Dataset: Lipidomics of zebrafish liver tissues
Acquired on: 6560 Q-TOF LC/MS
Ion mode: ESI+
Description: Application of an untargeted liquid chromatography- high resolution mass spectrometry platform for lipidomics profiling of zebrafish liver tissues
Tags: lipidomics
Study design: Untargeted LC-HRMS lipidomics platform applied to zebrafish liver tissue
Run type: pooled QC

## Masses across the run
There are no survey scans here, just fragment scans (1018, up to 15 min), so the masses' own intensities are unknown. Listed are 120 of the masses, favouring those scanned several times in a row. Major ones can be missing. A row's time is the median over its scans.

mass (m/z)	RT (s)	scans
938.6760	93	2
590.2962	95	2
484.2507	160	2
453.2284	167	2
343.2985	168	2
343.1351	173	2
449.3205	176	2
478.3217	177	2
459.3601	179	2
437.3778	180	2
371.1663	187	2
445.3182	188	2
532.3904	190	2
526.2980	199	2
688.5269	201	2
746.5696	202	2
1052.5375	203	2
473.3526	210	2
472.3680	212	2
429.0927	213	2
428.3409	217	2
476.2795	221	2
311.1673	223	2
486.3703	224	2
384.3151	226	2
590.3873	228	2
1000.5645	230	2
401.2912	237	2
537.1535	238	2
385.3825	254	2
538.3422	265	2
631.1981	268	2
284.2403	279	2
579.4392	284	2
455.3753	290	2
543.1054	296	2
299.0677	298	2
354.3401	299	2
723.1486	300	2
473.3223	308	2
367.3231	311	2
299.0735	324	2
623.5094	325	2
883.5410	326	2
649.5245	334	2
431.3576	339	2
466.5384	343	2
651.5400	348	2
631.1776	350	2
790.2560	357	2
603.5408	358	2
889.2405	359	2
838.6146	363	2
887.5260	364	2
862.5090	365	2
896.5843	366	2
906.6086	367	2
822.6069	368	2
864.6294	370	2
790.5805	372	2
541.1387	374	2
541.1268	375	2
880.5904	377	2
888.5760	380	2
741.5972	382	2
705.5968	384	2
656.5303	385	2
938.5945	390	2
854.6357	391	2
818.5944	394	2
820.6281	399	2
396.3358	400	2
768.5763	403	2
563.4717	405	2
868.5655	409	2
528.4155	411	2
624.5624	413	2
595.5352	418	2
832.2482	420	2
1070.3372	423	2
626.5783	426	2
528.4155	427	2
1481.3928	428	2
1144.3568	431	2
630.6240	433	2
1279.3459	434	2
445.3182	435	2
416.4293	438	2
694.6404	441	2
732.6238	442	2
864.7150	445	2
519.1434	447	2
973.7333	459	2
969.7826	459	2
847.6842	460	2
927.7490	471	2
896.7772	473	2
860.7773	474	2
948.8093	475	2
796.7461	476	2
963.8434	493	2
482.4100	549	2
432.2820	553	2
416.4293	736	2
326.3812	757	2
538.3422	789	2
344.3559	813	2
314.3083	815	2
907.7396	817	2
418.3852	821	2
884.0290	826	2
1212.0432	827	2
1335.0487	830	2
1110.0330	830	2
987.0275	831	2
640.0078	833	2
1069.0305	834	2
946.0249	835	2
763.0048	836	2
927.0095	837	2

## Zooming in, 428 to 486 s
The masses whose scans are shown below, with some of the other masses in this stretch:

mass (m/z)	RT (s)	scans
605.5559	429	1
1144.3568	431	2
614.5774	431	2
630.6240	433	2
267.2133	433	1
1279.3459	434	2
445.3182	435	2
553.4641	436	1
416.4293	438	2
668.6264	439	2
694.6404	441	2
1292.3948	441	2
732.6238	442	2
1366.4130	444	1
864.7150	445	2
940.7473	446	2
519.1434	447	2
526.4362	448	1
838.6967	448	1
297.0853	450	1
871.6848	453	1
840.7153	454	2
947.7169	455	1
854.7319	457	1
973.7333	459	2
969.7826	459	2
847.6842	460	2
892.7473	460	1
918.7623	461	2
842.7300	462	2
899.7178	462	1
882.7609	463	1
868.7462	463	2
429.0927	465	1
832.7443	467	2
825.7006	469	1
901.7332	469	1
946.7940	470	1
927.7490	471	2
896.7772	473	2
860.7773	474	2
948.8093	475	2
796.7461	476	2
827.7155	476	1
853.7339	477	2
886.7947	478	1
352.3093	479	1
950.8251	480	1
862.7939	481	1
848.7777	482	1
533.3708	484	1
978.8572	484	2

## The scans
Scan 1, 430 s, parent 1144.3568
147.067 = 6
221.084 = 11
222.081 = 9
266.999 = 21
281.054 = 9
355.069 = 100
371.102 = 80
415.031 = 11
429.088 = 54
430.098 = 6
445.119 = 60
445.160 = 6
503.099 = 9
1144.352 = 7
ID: Likely siloxane background ion.

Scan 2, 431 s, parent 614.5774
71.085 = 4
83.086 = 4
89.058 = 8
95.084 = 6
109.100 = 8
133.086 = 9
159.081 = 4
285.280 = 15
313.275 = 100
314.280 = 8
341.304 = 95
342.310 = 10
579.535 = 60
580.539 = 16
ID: [M+NH4]+ of DG 16:0_18:0, C37H72O5 (rule-based lipid annotation). Branching and the place of the chain on the backbone are not determined.
Peaks: 71.085 = C5H11+; 83.086 = C6H11+; 109.100 = C8H13+; 159.081 = C11H11O+; 285.280 = C18H37O2+; 313.275 = C19H37O3+; 341.304 = C21H41O3+; 579.535 = C37H71O4+

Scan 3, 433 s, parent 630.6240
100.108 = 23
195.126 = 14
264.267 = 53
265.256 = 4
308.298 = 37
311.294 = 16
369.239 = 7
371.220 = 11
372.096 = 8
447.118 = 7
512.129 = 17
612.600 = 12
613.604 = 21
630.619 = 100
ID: Fragments are those of a ceramide. Mass fits Cer 18:1;O2/24:1, C42H81NO3, as [M+H-H2O]+.
Peaks: 195.126 = C11H17NO2+•; 264.267 = C18H34N+; 311.294 = C20H39O2+; 630.619 = C42H80NO2+ precursor

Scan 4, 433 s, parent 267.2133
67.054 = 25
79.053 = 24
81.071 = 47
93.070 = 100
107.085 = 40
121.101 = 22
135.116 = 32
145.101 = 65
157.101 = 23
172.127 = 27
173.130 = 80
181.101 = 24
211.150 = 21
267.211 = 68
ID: The ion is C20H27+.
Peaks: 67.054 = C5H7+; 79.053 = C6H7+; 81.071 = C6H9+; 93.070 = C7H9+; 107.085 = C8H11+; 121.101 = C9H13+; 135.116 = C10H15+; 145.101 = C11H13+; 157.101 = C12H13+; 181.101 = C14H13+; 267.211 = C20H27+ precursor

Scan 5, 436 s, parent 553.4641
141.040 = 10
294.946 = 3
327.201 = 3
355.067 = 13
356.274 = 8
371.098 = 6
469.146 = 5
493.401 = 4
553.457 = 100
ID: The ion is C35H62NaO3+. This ion alone may not settle the call.

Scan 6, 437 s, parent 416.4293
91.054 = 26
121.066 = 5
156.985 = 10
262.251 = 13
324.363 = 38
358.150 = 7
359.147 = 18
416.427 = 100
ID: The ion is C29H54N+.
Possible structures (probability): benzyl-icosyl-dimethylazanium, CCCCCCCCCCCCCCCCCCCC[N+](C)(C)Cc1ccccc1 as [M]+: 0.22; N-benzyldocosan-1-amine, CCCCCCCCCCCCCCCCCCCCCCNCc1ccccc1 as [M+H]+: 0.18; benzyl-methyl-octadecyl-propylazanium, CCCCCCCCCCCCCCCCCC[N+](C)(CCC)Cc1ccccc1 as [M]+: 0.09; benzyl-icosan-3-yl-dimethylazanium, CCCCCCCCCCCCCCCCCC(CC)[N+](C)(C)Cc1ccccc1 as [M]+: 0.06; benzyl-dimethyl-(2-methylnonadecyl)azanium, CCCCCCCCCCCCCCCCCC(C)C[N+](C)(C)Cc1ccccc1 as [M]+: 0.05; none of these: 0.40
Peaks: 91.054 = C7H7+; 324.363 = C22H46N+; 416.427 = C29H54N+ precursor

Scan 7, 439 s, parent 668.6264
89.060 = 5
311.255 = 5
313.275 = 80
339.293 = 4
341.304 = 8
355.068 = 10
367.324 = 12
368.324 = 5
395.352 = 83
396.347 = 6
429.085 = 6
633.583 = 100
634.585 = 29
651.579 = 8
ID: The ion is C41H82NO5+. Class: Glycerolipids.
Peaks: 341.304 = C21H41O3+; 367.324 = C26H41N+•; 395.352 = C25H47O3+; 396.347 = C24H46NO3+; 633.583 = C41H77O4+

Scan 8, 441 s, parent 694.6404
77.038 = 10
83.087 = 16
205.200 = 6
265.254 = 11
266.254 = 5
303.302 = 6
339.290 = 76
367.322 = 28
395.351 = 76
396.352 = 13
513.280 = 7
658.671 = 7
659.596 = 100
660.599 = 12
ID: diacylglycerol; DG 40:2; C43H80O5; [M+NH4]+.
Peaks: 77.038 = C6H5+; 339.290 = C21H39O3+; 367.322 = C23H43O3+; 395.351 = C25H47O3+; 659.596 = C43H79O4+

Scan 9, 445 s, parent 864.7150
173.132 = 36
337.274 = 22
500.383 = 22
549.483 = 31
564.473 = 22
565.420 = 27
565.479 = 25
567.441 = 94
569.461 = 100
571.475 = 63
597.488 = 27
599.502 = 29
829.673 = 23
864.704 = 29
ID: The ion is C55H94NO6+. Class: Glycerolipids.
Peaks: 173.132 = C13H17+; 337.274 = C21H37O3+; 500.383 = C32H52O4+•; 549.483 = C35H65O4+; 564.473 = C35H64O5+•; 565.479 = C35H65O5+; 567.441 = C37H59O4+; 597.488 = C39H65O4+; 599.502 = C39H67O4+; 829.673 = C55H89O5+; 864.704 = C55H94NO6+ precursor

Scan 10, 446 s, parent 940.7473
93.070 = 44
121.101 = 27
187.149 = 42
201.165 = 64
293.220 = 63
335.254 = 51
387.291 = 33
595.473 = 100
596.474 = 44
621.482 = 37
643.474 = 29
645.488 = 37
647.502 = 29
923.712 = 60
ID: The ion is C61H98NO6+. Class: Glycerolipids.
Peaks: 93.070 = C7H9+; 121.101 = C9H13+; 187.149 = C14H19+; 201.165 = C15H21+; 595.473 = C39H63O4+; 643.474 = C43H63O4+; 645.488 = C43H65O4+; 647.502 = C43H67O4+; 923.712 = C61H95O6+

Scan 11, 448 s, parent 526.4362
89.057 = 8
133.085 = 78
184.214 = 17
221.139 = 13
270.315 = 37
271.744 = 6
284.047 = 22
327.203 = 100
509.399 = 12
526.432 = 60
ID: Best ion formula, uncertain: C27H60NO8+. This spectrum alone may not be enough to confirm it.
Peaks: 270.315 = C18H40N+; 327.203 = C14H31O8+; 526.432 = C27H60NO8+ precursor

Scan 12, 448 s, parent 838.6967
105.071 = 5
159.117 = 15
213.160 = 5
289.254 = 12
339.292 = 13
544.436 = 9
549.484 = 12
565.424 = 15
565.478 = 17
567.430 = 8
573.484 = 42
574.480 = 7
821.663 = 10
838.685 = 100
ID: The ion is C53H92NO6+. Class: Glycerolipids.
Peaks: 105.071 = C8H9+; 159.117 = C12H15+; 289.254 = C20H33O+; 339.292 = C24H37N+•; 544.436 = C34H58NO4+; 549.484 = C35H65O4+; 565.424 = C37H57O4+; 567.430 = C36H57NO4+•; 573.484 = C37H65O4+; 574.480 = C36H64NO4+; 821.663 = C53H89O6+; 838.685 = C53H92NO6+ precursor

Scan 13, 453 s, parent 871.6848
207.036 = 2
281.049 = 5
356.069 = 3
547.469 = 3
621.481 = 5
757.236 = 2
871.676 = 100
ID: Best ion formula, uncertain: C55H92NaO6+.

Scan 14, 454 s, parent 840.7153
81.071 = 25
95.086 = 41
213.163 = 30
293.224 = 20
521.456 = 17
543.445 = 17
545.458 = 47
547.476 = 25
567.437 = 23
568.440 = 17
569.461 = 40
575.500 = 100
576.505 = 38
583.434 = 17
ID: The ion is C53H94NO6+. Class: Glycerolipids.
Peaks: 81.071 = C6H9+; 95.086 = C7H11+; 213.163 = C16H21+; 521.456 = C33H61O4+; 545.458 = C35H61O4+; 547.476 = C38H61NO+•; 567.437 = C37H59O4+; 575.500 = C37H67O4+; 583.434 = C37H59O5+

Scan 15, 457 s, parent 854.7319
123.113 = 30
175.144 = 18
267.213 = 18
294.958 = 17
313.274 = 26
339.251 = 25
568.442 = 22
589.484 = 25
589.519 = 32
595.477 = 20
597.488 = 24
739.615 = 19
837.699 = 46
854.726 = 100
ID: The ion is C54H96NO6+. Class: Glycerolipids.
Peaks: 313.274 = C19H37O3+; 339.251 = C20H35O4+; 589.484 = C37H65O5+; 589.519 = C38H69O4+; 595.477 = C35H65NO6+•; 597.488 = C39H65O4+; 837.699 = C54H93O6+; 854.726 = C54H96NO6+ precursor

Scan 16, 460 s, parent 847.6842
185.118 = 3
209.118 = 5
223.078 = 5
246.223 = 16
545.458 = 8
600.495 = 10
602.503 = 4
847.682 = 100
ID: The ion is C53H92NaO6+. This ion alone may not settle the call.

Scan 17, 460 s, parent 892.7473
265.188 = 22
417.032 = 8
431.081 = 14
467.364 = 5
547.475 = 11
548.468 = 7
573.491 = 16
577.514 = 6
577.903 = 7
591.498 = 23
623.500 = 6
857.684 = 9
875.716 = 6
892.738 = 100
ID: The ion is C57H98NO6+. Class: Glycerolipids.
Peaks: 467.364 = C35H47+; 548.468 = C34H62NO4+; 591.498 = C37H67O5+; 623.500 = C41H67O4+; 875.716 = C57H95O6+; 892.738 = C57H98NO6+ precursor

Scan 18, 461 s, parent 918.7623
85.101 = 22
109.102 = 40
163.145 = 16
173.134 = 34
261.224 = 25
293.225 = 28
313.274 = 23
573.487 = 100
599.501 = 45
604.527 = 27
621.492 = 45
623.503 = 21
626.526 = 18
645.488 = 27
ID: The ion is C59H100NO6+.
Peaks: 85.101 = C6H13+; 293.225 = C22H29+; 313.274 = C19H37O3+; 573.487 = C37H65O4+; 599.501 = C39H67O4+; 604.527 = C38H70NO4+; 621.492 = C37H67NO6+•; 623.503 = C41H67O4+; 626.526 = C44H68NO+; 645.488 = C43H65O4+

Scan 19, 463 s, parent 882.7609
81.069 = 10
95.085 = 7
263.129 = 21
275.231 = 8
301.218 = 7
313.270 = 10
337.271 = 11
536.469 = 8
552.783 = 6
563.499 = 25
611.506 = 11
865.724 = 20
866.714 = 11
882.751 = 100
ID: The ion is C56H100NO6+. Class: Glycerolipids.
Peaks: 81.069 = C6H9+; 95.085 = C7H11+; 263.129 = C15H19O4+; 337.271 = C21H37O3+; 536.469 = C33H62NO4+; 563.499 = C36H67O4+; 611.506 = C40H67O4+; 865.724 = C56H97O6+; 882.751 = C56H100NO6+ precursor

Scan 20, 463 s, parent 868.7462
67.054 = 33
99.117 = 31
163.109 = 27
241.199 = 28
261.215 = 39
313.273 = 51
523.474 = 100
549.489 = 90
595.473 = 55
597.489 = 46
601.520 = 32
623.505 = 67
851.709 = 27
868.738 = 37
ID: The ion is C55H98NO6+. Class: Glycerolipids.
Peaks: 67.054 = C5H7+; 99.117 = C7H15+; 313.273 = C19H37O3+; 523.474 = C33H63O4+; 549.489 = C35H65O4+; 595.473 = C39H63O4+; 597.489 = C39H65O4+; 601.520 = C39H69O4+; 623.505 = C41H67O4+; 851.709 = C55H95O6+; 868.738 = C55H98NO6+ precursor

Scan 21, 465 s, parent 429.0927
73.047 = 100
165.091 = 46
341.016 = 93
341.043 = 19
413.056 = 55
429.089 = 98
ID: Best ion formula, uncertain: C32H13O2+. May be an in-source fragment.

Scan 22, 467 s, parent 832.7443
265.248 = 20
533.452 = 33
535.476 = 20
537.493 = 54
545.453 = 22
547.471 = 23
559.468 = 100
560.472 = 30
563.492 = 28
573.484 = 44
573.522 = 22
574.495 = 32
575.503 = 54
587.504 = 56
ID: The ion is C52H98NO6+. Class: Glycerolipids.
Peaks: 533.452 = C34H61O4+; 545.453 = C35H61O4+; 547.471 = C35H63O4+; 559.468 = C36H63O4+; 563.492 = C35H65NO4+•; 573.484 = C37H65O4+; 573.522 = C38H69O3+; 574.495 = C37H66O4+•; 575.503 = C37H67O4+; 587.504 = C38H67O4+

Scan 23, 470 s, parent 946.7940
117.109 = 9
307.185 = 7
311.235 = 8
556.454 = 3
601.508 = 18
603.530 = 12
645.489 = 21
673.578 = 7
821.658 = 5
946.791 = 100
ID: Best ion formula, uncertain: C61H104NO6+. Class: Glycerolipids.
Peaks: 311.235 = C22H31O+; 601.508 = C38H67NO4+•; 603.530 = C39H71O4+; 645.489 = C43H65O4+; 673.578 = C43H77O5+; 946.791 = C61H104NO6+ precursor

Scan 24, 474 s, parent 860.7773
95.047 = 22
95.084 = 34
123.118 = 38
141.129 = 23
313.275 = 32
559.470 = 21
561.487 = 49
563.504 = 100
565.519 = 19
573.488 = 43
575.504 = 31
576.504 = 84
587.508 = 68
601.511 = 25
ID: The ion is C54H102NO6+. Class: Glycerolipids.
Peaks: 123.118 = C9H15+; 313.275 = C19H37O3+; 559.470 = C36H63O4+; 561.487 = C36H65O4+; 563.504 = C36H67O4+; 565.519 = C36H69O4+; 573.488 = C37H65O4+; 575.504 = C37H67O4+

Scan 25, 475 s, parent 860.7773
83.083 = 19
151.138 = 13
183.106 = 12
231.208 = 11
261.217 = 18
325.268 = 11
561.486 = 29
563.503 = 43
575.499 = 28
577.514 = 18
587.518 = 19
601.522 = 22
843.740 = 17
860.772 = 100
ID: triacylglycerol; TG 51:3; C54H98O6; [M+NH4]+. Sum composition; the individual chains are not resolved.
Peaks: 561.486 = C36H65O4+; 563.503 = C36H67O4+; 575.499 = C37H67O4+; 601.522 = C39H69O4+; 843.740 = C54H99O6+; 860.772 = C54H102NO6+ precursor

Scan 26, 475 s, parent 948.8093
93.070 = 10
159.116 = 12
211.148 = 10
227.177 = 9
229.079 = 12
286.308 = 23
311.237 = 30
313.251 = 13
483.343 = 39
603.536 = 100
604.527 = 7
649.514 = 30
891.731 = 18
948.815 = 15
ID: [M+NH4]+ of TG 58:8, C61H102O6 (rule-based lipid annotation).
Peaks: 93.070 = C7H9+; 211.148 = C16H19+; 311.237 = C22H31O+; 313.251 = C22H33O+; 603.536 = C39H71O4+; 604.527 = C38H70NO4+; 649.514 = C43H69O4+; 891.731 = C57H97NO6+•

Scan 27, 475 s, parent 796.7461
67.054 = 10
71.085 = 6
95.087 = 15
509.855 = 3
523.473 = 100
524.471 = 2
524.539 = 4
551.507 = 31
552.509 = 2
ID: [M+NH4]+ of TG 46:0, C49H94O6 (rule-based lipid annotation).
Peaks: 67.054 = C5H7+; 71.085 = C5H11+; 523.473 = C33H63O4+; 524.539 = C34H70NO2+

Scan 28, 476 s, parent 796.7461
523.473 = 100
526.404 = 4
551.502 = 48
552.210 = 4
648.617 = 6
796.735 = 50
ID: [M+NH4]+ of TG 46:0, C49H94O6 (rule-based lipid annotation). Only the total of carbons and double bonds is known.
Peaks: 523.473 = C33H63O4+; 551.502 = C35H67O4+; 796.735 = C49H98NO6+ precursor

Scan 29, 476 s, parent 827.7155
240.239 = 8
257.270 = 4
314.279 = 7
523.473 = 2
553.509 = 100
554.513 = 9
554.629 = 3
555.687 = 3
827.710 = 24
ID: The ion is C51H96NaO6+. This ion alone may not settle the call. Much of the strong signal is not assigned to this ion.

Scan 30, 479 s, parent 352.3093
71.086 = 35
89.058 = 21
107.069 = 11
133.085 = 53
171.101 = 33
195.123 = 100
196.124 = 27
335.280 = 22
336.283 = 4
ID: Ion C18H42NO5+, likely [M+NH4]+ of C18H38O5; structure open.
Possible structures for C18H38O5 [M+NH4]+ (probability): 2-[2-[2-(2-decoxyethoxy)ethoxy]ethoxy]ethanol, CCCCCCCCCCOCCOCCOCCOCCO: 0.21; 2-[2-[2-[2-(3-methylnonoxy)ethoxy]ethoxy]ethoxy]ethanol, CCCCCCC(C)CCOCCOCCOCCOCCO: 0.07; 2-[2-[2-(2-decan-2-yloxyethoxy)ethoxy]ethoxy]ethanol, CCCCCCCCC(C)OCCOCCOCCOCCO: 0.04; none of these: 0.68
Peaks: 71.086 = C5H11+; 171.101 = C9H15O3+; 195.123 = C8H19O5+; 335.280 = C18H39O5+

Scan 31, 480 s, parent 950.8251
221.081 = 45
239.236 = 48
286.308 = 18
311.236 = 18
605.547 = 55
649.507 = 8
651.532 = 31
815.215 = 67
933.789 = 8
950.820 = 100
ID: The ion is C61H108NO6+. Class: Glycerolipids.
Peaks: 221.081 = C12H13O4+; 239.236 = C16H31O+; 311.236 = C22H31O+; 605.547 = C39H73O4+; 649.507 = C42H67NO4+•; 651.532 = C43H71O4+; 933.789 = C61H105O6+; 950.820 = C61H108NO6+ precursor

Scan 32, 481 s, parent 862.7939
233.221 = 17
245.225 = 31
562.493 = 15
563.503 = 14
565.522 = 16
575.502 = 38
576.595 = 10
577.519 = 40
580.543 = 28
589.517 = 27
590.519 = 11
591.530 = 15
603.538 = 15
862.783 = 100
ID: Level 3: TG 51:2 | C54H100O6 | [M+NH4]+. Sum composition; the individual chains are not resolved.
Peaks: 245.225 = C18H29+; 562.493 = C36H66O4+•; 563.503 = C36H67O4+; 575.502 = C37H67O4+; 577.519 = C37H69O4+; 589.517 = C38H69O4+; 603.538 = C39H71O4+; 862.783 = C54H104NO6+ precursor

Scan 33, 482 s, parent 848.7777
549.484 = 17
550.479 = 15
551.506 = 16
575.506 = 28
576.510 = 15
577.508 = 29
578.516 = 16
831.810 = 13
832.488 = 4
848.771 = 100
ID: The ion is C53H102NO6+. Class: Glycerolipids.
Peaks: 549.484 = C35H65O4+; 550.479 = C34H64NO4+; 551.506 = C35H67O4+; 575.506 = C37H67O4+; 576.510 = C37H68O4+•; 577.508 = C36H67NO4+•; 578.516 = C36H68NO4+; 848.771 = C53H102NO6+ precursor

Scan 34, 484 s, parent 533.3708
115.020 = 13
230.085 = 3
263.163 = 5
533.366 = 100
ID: The ion is C26H54NaO9+. This ion alone may not settle the call.

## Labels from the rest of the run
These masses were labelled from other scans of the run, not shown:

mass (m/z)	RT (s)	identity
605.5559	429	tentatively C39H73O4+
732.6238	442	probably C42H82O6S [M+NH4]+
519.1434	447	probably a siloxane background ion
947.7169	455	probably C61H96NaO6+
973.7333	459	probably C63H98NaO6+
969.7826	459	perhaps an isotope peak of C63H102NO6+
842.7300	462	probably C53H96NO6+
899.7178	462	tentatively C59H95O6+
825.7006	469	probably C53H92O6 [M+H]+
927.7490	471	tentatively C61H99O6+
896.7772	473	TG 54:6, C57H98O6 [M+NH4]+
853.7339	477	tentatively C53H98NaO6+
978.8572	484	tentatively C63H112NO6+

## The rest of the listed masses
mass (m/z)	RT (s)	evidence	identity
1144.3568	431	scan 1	probably a siloxane background ion
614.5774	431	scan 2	DG 16:0_18:0, C37H72O5 [M+NH4]+
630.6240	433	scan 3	Cer 18:1;O2/24:1, C42H81NO3 [M+H-H2O]+
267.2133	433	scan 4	C20H27+
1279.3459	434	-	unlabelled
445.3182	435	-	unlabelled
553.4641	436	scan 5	probably C35H62NaO3+
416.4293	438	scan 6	C29H54N+
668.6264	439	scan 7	C41H82NO5+
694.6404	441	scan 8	DG 40:2, C43H80O5 [M+NH4]+
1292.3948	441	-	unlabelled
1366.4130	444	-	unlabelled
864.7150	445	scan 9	C55H94NO6+
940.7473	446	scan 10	C61H98NO6+
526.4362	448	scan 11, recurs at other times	tentatively C27H60NO8+ (perhaps background, or a peak's tail)
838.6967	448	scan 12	C53H92NO6+
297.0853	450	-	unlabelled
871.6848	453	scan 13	tentatively C55H92NaO6+
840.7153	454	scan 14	C53H94NO6+
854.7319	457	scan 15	C54H96NO6+
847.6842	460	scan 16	probably C53H92NaO6+
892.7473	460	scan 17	C57H98NO6+
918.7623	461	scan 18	C59H100NO6+
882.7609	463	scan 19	C56H100NO6+
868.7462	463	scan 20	C55H98NO6+
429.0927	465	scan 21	tentatively C32H13O2+
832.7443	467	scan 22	C52H98NO6+
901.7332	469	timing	probably [M+Na]+ of the molecule that gives 896.7772 (TG 54:6)
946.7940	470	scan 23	tentatively C61H104NO6+
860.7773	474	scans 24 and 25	TG 51:3, C54H98O6 [M+NH4]+
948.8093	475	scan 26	TG 58:8, C61H102O6 [M+NH4]+
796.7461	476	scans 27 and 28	TG 46:0, C49H94O6 [M+NH4]+
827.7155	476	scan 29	probably C51H96NaO6+ (the spectrum may be mixed)
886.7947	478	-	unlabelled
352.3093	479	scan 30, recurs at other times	probably C18H38O5 [M+NH4]+ (perhaps background, or a peak's tail)
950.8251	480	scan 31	C61H108NO6+
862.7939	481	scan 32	TG 51:2, C54H100O6 [M+NH4]+
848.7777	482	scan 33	C53H102NO6+
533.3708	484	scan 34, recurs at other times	probably C26H54NaO9+ (perhaps background, or a peak's tail)

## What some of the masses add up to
- At 473 s, 2 masses probably come from one molecule, TG 54:6 (C57H98O6): 896.7772 [M+NH4]+ and 901.7332 [M+Na]+.